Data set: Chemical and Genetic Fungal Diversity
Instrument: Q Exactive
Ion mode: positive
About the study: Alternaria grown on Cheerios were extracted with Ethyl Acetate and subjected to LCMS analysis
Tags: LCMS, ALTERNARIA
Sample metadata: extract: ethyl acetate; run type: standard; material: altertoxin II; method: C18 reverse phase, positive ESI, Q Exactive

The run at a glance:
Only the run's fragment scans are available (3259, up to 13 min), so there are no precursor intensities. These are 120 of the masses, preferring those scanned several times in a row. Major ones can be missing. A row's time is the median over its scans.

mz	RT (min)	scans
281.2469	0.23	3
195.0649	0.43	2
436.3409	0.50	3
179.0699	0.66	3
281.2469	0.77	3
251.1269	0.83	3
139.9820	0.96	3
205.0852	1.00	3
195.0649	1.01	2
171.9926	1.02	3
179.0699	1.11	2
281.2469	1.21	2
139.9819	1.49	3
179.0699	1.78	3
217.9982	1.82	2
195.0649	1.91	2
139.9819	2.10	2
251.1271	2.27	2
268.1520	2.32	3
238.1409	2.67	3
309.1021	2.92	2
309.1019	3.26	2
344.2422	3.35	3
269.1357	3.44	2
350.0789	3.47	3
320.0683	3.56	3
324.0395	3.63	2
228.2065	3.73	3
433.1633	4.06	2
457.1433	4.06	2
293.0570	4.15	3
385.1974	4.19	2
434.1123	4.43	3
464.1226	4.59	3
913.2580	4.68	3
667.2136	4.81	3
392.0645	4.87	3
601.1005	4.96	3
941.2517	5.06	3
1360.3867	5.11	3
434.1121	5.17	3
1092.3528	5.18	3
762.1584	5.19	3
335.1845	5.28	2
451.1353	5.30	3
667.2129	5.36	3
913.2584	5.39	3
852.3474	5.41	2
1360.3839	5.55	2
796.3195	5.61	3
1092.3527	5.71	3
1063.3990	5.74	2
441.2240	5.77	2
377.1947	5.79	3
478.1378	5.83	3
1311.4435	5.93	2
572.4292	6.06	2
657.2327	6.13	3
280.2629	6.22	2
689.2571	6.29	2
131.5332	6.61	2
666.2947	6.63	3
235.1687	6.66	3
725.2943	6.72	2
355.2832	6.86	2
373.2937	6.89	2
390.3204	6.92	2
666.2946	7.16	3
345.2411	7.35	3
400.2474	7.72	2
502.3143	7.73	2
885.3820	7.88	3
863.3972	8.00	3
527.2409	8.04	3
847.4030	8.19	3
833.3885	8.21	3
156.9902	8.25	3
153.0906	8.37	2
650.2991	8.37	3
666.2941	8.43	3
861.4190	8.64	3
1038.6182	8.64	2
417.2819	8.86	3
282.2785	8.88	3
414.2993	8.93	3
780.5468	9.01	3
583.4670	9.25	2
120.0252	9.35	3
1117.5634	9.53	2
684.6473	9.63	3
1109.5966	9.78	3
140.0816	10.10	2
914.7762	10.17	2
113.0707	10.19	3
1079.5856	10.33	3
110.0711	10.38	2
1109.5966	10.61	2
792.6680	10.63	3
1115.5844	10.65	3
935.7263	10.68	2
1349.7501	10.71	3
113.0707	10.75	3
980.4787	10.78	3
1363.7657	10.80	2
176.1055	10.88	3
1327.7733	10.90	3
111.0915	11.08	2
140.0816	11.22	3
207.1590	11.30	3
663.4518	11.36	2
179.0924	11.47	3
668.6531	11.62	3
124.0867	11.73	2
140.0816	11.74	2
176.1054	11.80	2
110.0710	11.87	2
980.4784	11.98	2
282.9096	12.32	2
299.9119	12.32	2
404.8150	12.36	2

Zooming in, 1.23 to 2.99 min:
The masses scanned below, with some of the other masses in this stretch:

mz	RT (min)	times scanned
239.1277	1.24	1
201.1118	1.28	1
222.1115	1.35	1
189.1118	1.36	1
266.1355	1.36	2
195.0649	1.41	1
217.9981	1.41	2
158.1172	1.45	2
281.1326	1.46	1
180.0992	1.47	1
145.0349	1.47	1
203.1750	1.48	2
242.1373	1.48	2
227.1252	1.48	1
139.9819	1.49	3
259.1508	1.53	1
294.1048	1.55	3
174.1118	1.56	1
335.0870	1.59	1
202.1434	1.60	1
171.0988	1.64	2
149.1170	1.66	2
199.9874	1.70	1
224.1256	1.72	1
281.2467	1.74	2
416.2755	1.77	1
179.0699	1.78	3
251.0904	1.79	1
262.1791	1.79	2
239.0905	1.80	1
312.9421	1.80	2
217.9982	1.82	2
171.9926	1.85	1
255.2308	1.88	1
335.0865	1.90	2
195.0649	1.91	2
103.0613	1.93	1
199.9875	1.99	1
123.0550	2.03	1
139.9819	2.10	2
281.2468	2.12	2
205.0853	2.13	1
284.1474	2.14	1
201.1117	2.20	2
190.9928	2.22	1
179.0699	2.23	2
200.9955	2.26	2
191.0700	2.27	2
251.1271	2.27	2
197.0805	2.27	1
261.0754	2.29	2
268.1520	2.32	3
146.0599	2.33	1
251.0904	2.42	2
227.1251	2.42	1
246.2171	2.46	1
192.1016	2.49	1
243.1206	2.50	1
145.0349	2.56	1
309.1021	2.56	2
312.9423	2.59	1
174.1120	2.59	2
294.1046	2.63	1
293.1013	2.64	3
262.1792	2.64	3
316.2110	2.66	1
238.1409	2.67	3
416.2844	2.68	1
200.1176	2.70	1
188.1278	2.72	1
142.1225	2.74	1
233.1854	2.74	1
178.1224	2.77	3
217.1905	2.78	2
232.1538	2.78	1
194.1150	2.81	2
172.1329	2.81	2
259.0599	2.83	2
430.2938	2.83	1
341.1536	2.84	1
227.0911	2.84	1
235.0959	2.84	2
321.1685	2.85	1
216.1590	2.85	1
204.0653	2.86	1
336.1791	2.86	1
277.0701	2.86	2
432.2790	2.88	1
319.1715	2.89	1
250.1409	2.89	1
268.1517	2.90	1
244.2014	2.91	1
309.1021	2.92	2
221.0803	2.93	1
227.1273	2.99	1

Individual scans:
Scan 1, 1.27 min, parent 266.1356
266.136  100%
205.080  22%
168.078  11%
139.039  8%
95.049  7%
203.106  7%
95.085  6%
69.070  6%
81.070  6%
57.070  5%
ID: Likely formula C12H21NO4 ([M+Na]+, ion C12H21NNaO4+). This ion alone may not settle the call.
Fragment ions:
- 266.136: C12H21NNaO4+ precursor
- 139.039: C7H7O3+
- 95.085: C7H11+
- 95.049: C6H7O+
- 81.070: C6H9+
- 69.070: C5H9+
- 57.070: C4H9+

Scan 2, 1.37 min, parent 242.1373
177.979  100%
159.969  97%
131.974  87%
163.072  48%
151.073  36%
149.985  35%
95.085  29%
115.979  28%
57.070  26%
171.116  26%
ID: Likely formula C12H16O4 ([M+NH4]+, ion C12H20NO4+). Much of the strong signal is not assigned to this ion.

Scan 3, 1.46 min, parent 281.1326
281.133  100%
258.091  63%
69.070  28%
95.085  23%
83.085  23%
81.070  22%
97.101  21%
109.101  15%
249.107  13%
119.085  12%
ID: Likely formula C9H18N6O3 ([M+Na]+, ion C9H18N6NaO3+). This ion alone may not settle the call.
Fragment ions:
- 281.133: C9H18N6NaO3+ precursor
- 249.107: C8H14N6NaO2+ loss of CH4O
- 69.070: C5H9+

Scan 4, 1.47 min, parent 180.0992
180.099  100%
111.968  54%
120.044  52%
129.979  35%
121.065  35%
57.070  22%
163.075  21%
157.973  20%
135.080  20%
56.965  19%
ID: Tentative composition C8H15NNaO2+. This ion alone may not settle the call. Much of the strong signal is not assigned to this ion.

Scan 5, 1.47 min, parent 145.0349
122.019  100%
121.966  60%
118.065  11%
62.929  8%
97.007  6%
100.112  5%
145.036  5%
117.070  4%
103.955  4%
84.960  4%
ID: No formula scored well. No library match.

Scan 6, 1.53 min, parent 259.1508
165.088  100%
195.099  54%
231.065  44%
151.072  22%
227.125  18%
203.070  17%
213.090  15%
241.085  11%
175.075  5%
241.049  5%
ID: Comes out with scan 3, and together they fit one molecule, C9H18N6O3, as [M+Na]+ there and [M+H]+ here. The ion is then C9H19N6O3+.
Chance of each structure for C9H18N6O3 [M+H]+:
- COCNc1nc(NCOC)nc(NCOC)n1 27%
- COCNc1nc(N)nc(N(COC)COC)n1 7%
- 4-N,5-N,6-N-tris(methoxymethyl)triazine-4,5,6-triamine, COCNc1nnnc(NCOC)c1NCOC 5%
- other 61%
Fragment ions:
- 227.125: C8H15N6O2+ loss of CH4O
- 195.099: C7H11N6O+
- 165.088: C6H9N6+

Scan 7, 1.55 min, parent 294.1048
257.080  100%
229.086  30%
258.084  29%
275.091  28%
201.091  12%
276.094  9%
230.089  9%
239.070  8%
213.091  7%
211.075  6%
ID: Tentatively Altenuene, COc1cc(O)c2c(c1)C1=CC(O)C(O)CC1(C)OC2=O (C15H16O6, [M+H]+). The selected precursor is its M+1 isotope peak.

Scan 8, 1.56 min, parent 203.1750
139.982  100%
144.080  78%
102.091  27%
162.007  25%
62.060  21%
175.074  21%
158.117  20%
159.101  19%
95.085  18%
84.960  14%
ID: Tentative composition C10H23N2O2+. This ion alone may not settle the call. Much of the strong signal is not assigned to this ion.

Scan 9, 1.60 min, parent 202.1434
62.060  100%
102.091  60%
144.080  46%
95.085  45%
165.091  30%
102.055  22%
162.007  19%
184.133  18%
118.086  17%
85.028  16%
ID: Likely formula C10H19NO3 ([M+H]+, ion C10H20NO3+).
Fragment ions:
- 184.133: C10H18NO2+ loss of H2O
- 118.086: C5H12NO2+ loss of C5H8O
- 102.091: C5H12NO+
- 102.055: C4H8NO2+
- 95.085: C7H11+
- 85.028: C4H5O2+
- 62.060: C2H8NO+

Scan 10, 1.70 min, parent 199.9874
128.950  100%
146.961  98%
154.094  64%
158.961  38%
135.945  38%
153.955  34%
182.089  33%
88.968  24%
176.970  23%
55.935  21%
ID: Reads as iron adduct ion (FeC5H8N2O3+). A better scan would help confirm this.

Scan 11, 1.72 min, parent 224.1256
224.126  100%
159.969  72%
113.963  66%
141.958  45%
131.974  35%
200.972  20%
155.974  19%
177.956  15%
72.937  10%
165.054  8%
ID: No formula scored well. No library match.

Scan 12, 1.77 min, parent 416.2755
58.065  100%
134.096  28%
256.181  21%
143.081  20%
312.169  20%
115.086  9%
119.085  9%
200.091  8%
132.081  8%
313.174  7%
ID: By mass alone: 143.081 C6H11N2O2+, 134.096 C9H12N+, 132.081 C9H10N+, 119.085 C9H11+, 115.086 C5H11N2O+, 58.065 C3H8N+. No formula scored well. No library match.

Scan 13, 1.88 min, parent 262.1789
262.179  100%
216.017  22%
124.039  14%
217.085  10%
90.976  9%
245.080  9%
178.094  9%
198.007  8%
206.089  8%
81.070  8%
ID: Tentative composition C16H24NO2+. A better scan would help confirm this.

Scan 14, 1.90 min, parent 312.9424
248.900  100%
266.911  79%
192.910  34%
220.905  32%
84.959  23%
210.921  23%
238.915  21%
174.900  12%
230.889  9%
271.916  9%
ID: Likely inorganic or metal-containing ion.

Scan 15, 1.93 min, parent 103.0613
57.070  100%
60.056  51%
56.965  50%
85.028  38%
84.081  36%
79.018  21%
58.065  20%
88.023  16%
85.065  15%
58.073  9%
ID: Composition C2H7N4O+; not identified further.

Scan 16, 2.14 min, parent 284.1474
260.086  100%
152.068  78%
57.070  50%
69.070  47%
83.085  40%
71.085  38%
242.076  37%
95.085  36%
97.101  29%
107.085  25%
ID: Tentative composition C14H22NO5+. A better scan would help confirm this.
Fragment ions:
- 107.085: C8H11+
- 97.101: C7H13+
- 95.085: C7H11+
- 83.085: C6H11+
- 71.085: C5H11+
- 69.070: C5H9+
- 57.070: C4H9+

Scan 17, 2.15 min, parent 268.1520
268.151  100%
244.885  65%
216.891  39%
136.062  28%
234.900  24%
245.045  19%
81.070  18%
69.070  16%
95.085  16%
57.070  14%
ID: By mass alone: 136.062 C5H6N5+, 95.085 C7H11+, 81.070 C6H9+, 69.070 C5H9+, 57.070 C4H9+. Commonly read as 136.062 (protonated adenine), though other structures fit. No formula scored well. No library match.

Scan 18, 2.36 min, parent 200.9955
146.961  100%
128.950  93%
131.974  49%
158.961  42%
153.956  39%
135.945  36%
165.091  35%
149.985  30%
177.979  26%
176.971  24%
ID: Likely inorganic or metal-containing ion.

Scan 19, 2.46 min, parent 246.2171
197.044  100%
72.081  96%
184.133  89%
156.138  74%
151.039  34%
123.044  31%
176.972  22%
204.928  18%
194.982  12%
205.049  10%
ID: By mass alone: 156.138 C9H18NO+, 72.081 C4H10N+. No formula scored well. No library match.

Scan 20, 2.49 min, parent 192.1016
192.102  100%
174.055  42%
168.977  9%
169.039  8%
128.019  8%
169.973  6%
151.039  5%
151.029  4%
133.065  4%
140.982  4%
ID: Composition C11H14NO2+; not identified further. A better scan would help confirm this.

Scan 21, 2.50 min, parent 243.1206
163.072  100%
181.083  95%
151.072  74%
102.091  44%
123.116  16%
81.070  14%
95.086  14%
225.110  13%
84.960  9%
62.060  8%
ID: Precursor loses H2O to 225.110. By mass alone: 123.116 C9H15+, 102.091 C5H12NO+, 81.070 C6H9+, 62.060 C2H8NO+. No formula scored well. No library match.

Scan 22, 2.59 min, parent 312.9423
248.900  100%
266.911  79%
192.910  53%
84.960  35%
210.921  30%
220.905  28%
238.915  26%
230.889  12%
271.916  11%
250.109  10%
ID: Likely inorganic or metal-containing ion.

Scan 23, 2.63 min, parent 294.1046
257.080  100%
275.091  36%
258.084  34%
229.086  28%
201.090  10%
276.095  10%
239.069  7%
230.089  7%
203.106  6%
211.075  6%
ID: [M+H]+ of C15H16O6; a weak lead is Altenuene, COc1cc(O)c2c(c1)C1=CC(O)C(O)CC1(C)OC2=O or something close to it. The selected precursor is its M+1 isotope peak.

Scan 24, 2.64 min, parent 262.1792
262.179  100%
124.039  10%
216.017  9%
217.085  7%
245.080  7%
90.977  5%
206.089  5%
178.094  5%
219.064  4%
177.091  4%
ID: Composition C16H24NO2+; not identified further. A better scan would help confirm this.
Fragment ions:
- 262.179: C16H24NO2+ precursor
- 177.091: C11H13O2+ loss of C5H11N
- 124.039: C6H6NO2+

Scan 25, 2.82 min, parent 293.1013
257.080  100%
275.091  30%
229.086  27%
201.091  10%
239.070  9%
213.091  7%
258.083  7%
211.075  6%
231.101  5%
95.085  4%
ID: [M+H]+, C15H16O6, COc1cc(O)c2c(c1)C1=CC(O)C(O)CC1(C)OC2=O, Altenuene [level 2]. Compound class: Organoheterocyclic compounds / Benzopyrans.
Fragment ions:
- 275.091: C15H15O5+ loss of H2O
- 257.080: C15H13O4+ loss of 2 H2O
- 239.070: C15H11O3+ loss of 3 H2O
- 231.101: C14H15O3+ loss of CH2O3
- 229.086: C14H13O3+ loss of CH2O2 + H2O
- 213.091: C14H13O2+ loss of CH4O4
- 211.075: C14H11O2+
- 201.091: C13H13O2+ loss of C2H4O4

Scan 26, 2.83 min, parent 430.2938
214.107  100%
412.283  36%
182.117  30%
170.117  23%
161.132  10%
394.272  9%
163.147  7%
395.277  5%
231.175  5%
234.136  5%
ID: Level 3: C26H39NO4 | [M+H]+ | CCC(C)c1c(O)c(C(=O)C2C3C(C)CC(C)CC3C=CC2C2(C)OC2C)c(O)n1C or isomer.
Fragment ions:
- 412.283: C26H38NO3+ loss of H2O
- 394.272: C26H36NO2+ loss of 2 H2O
- 214.107: C10H16NO4+
- 182.117: C10H16NO2+
- 170.117: C9H16NO2+
- 163.147: C12H19+
- 161.132: C12H17+

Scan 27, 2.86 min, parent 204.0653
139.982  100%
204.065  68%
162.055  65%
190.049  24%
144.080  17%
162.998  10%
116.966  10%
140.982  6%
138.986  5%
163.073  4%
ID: Tentative composition C11H10NO3+.

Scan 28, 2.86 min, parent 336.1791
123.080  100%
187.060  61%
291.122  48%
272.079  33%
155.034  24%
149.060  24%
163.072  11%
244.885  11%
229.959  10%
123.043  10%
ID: Tentative composition C18H26NO5+.
Fragment ions:
- 291.122: C16H19O5+ loss of C2H7N
- 187.060: C8H11O5+
- 155.034: C7H7O4+
- 149.060: C9H9O2+
- 123.080: C8H11O+
- 123.043: C7H7O2+

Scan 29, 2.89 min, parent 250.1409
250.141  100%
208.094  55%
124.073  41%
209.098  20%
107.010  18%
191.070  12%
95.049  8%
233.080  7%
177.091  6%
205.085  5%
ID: Composition C12H21NNaO3+; not identified further. This ion alone may not settle the call.
Fragment ions:
- 250.141: C12H21NNaO3+ precursor
- 208.094: C9H15NNaO3+ loss of C3H6
- 177.091: C11H13O2+
- 124.073: C5H11NNaO+
- 107.010: C4H4NaO2+
- 95.049: C6H7O+

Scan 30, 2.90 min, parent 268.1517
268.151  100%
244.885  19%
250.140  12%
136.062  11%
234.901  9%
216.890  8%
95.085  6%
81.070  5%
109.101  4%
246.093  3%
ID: Precursor loses H2O to 250.140. By mass alone: 136.062 C5H6N5+, 109.101 C8H13+, 95.085 C7H11+, 81.070 C6H9+. Commonly read as 136.062 (protonated adenine), though other structures fit. No formula scored well. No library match.

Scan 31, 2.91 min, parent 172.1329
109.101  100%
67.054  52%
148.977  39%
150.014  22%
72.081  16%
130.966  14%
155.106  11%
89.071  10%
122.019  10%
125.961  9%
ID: Likely formula C9H14O2 ([M+NH4]+, ion C9H18NO2+).
Fragment ions:
- 155.106: C9H15O2+ loss of NH3
- 109.101: C8H13+ loss of CH5NO2
- 67.054: C5H7+

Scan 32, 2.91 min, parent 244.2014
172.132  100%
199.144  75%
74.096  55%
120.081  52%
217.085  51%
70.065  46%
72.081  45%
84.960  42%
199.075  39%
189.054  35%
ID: Precursor loses C2H7N to 199.144. By mass alone: 74.096 C4H12N+, 72.081 C4H10N+, 70.065 C4H8N+. Commonly read as 70.065 (proline immonium), though other structures fit. Tentative formulas, best first: C12H26N3O2+, score 0.11. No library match.

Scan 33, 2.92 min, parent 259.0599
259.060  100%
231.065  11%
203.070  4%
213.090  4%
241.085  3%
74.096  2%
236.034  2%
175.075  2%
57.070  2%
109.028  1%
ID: Composition C14H11O5+; not identified further.
Fragment ions:
- 259.060: C14H11O5+ precursor
- 231.065: C13H11O4+ loss of CO
- 203.070: C12H11O3+ loss of C2O2
- 175.075: C11H11O2+ loss of C3O3
- 109.028: C6H5O2+

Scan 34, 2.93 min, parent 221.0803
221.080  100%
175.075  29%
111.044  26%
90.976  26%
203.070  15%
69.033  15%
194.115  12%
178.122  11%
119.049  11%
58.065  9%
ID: Composition C12H13O4+; not identified further.
Fragment ions:
- 221.080: C12H13O4+ precursor
- 203.070: C12H11O3+ loss of H2O
- 175.075: C11H11O2+ loss of CH2O2
- 119.049: C8H7O+
- 111.044: C6H7O2+
- 69.033: C4H5O+

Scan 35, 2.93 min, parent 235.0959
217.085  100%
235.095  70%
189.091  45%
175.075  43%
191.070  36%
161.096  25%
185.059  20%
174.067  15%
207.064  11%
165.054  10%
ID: Likely formula C13H14O4 ([M+H]+, ion C13H15O4+).
Fragment ions:
- 235.095: C13H15O4+ precursor
- 217.085: C13H13O3+ loss of H2O
- 207.064: C11H11O4+ loss of C2H4
- 191.070: C11H11O3+ loss of C2H4O
- 189.091: C12H13O2+ loss of CH2O2
- 185.059: C12H9O2+
- 175.075: C11H11O2+ loss of C2H4O2
- 174.067: C11H10O2+•
- 165.054: C9H9O3+ loss of C4H6O
- 161.096: C11H13O+ loss of C2H2O3

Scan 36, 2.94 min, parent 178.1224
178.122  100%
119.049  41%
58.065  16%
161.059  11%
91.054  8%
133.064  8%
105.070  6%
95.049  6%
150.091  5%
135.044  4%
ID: Composition C11H16NO+; not identified further.
Chance of each structure for C11H16NO [M]+:
- (2-formylphenyl)methyl-trimethylazanium, C[N+](C)(C)Cc1ccccc1C=O 25%
- trimethyl(phenacyl)azanium, C[N+](C)(C)CC(=O)c1ccccc1 4%
- (3-formylphenyl)methyl-trimethylazanium, C[N+](C)(C)Cc1cccc(C=O)c1 3%
- other 68%
Fragment ions:
- 178.122: C11H16NO+ precursor
- 150.091: C9H12NO+ loss of C2H4
- 133.064: C9H9O+ loss of C2H7N
- 119.049: C8H7O+ loss of C3H9N
- 105.070: C8H9+ loss of C3H7NO
- 95.049: C6H7O+ loss of C5H9N
- 91.054: C7H7+ loss of C4H9NO
- 58.065: C3H8N+

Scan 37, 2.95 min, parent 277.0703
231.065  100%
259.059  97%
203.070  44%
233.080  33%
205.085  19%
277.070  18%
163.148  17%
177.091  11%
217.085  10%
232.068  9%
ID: Likely formula C14H12O6 ([M+H]+, ion C14H13O6+).
Fragment ions:
- 277.070: C14H13O6+ precursor
- 259.059: C14H11O5+ loss of H2O
- 233.080: C13H13O4+ loss of CO2
- 231.065: C13H11O4+ loss of CH2O2
- 205.085: C12H13O3+ loss of C2O3
- 203.070: C12H11O3+ loss of C2H2O3
- 177.091: C11H13O2+ loss of C3O4

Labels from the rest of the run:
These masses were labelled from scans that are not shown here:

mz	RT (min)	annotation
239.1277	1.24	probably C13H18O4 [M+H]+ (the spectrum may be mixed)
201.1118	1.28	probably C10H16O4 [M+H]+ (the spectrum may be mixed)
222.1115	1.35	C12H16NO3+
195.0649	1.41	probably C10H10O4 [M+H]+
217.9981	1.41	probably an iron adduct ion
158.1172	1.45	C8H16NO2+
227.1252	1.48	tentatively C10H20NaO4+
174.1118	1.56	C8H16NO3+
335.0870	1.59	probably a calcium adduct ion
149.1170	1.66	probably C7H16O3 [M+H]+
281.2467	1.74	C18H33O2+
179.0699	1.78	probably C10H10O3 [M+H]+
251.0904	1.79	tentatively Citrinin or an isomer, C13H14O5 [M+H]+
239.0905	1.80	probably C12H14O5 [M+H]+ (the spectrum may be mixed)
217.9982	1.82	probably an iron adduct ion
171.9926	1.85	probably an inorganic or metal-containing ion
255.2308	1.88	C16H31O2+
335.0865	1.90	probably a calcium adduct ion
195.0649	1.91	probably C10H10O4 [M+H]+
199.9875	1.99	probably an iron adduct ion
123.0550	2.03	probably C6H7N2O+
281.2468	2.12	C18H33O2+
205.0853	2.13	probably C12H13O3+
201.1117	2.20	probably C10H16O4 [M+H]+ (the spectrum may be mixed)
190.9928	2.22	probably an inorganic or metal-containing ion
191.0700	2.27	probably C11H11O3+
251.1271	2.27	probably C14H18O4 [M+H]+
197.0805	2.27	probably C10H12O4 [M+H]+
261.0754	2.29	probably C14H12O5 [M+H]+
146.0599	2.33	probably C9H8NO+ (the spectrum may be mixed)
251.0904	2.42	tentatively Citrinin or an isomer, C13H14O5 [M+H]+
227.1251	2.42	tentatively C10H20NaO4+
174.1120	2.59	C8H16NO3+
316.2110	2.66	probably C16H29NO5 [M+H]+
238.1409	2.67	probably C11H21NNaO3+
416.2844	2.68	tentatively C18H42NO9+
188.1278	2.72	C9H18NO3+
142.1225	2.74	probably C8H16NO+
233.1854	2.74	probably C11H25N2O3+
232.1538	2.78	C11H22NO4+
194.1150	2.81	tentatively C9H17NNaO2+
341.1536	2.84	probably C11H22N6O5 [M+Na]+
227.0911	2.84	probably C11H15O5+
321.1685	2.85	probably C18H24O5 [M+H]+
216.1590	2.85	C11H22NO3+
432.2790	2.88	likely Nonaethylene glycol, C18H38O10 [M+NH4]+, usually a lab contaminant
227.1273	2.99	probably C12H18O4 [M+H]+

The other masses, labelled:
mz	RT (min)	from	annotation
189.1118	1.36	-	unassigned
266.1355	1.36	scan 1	probably C12H21NO4 [M+Na]+
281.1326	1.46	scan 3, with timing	probably [M+Na]+ of the molecule that gives 259.1508 (C9H18N6O3)
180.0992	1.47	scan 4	tentatively C8H15NNaO2+ (the spectrum may be mixed)
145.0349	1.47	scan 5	unassigned
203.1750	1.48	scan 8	tentatively C10H23N2O2+ (the spectrum may be mixed)
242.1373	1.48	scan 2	probably C12H16O4 [M+NH4]+ (the spectrum may be mixed)
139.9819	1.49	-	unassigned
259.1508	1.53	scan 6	probably C9H18N6O3 [M+H]+
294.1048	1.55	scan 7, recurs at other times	perhaps an isotope peak of C15H17O6+ (perhaps background, or a peak's tail)
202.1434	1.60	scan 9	probably C10H19NO3 [M+H]+
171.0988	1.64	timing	probably [M+Na]+ of the molecule that gives 149.1170 (C7H16O3)
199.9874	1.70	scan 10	probably an iron adduct ion
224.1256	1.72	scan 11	unassigned
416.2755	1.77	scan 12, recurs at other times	unassigned (perhaps background, or a peak's tail)
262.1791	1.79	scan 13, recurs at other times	tentatively C16H24NO2+ (perhaps background, or a peak's tail)
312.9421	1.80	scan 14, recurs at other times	probably an inorganic or metal-containing ion (perhaps background, or a peak's tail)
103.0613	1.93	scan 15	probably C2H7N4O+
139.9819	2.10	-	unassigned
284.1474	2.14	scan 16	tentatively C14H22NO5+
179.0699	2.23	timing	probably [M+H-H2O]+ of the molecule that gives 197.0805 (C10H12O4)
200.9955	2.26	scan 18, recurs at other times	probably an inorganic or metal-containing ion (perhaps background, or a peak's tail)
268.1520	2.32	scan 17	unassigned
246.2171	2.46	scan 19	unassigned
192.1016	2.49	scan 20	probably C11H14NO2+
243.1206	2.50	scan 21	unassigned
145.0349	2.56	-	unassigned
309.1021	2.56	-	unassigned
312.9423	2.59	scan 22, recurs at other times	probably an inorganic or metal-containing ion (perhaps background, or a peak's tail)
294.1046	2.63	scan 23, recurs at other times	perhaps an isotope peak of C15H17O6+ (perhaps background, or a peak's tail)
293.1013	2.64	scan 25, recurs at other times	putatively Altenuene, C15H16O6 [M+H]+ (perhaps background, or a peak's tail)
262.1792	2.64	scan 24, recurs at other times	probably C16H24NO2+ (perhaps background, or a peak's tail)
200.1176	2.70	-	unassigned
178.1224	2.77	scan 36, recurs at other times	C11H16NO+ (perhaps background, or a peak's tail)
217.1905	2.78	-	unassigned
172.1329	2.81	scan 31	probably C9H14O2 [M+NH4]+
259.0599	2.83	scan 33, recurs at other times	C14H11O5+ (perhaps background, or a peak's tail)
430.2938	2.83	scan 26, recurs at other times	tentatively CCC(C)c1c(O)c(C(=O)C2C3C(C)CC(C)CC3C=CC2C2(C)OC2C)c(O)n1C or an isomer, C26H39NO4 [M+H]+ (perhaps background, or a peak's tail)
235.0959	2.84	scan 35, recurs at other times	probably C13H14O4 [M+H]+ (perhaps background, or a peak's tail)
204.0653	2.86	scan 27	tentatively C11H10NO3+
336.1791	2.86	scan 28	tentatively C18H26NO5+
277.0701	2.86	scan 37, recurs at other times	probably C14H12O6 [M+H]+ (perhaps background, or a peak's tail)
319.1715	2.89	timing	probably [M+H]+ of the molecule that gives 341.1536 (C11H22N6O5)
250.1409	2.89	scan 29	probably C12H21NNaO3+
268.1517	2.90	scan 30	unassigned
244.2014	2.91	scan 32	unassigned
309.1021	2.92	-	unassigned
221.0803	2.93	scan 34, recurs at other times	C12H13O4+ (perhaps background, or a peak's tail)

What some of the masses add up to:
- At 1.53 min, 2 masses probably come from one molecule, C9H18N6O3: 259.1508 [M+H]+ and 281.1326 [M+Na]+.
- At 1.66 min, 2 masses probably come from one molecule, C7H16O3: 149.1170 [M+H]+ and 171.0988 [M+Na]+.
- At 2.27 min, 2 masses probably come from one molecule, C10H12O4: 197.0805 [M+H]+ and 179.0699 [M+H-H2O]+.
- At 2.84 min, 2 masses probably come from one molecule, C11H22N6O5: 341.1536 [M+Na]+ and 319.1715 [M+H]+.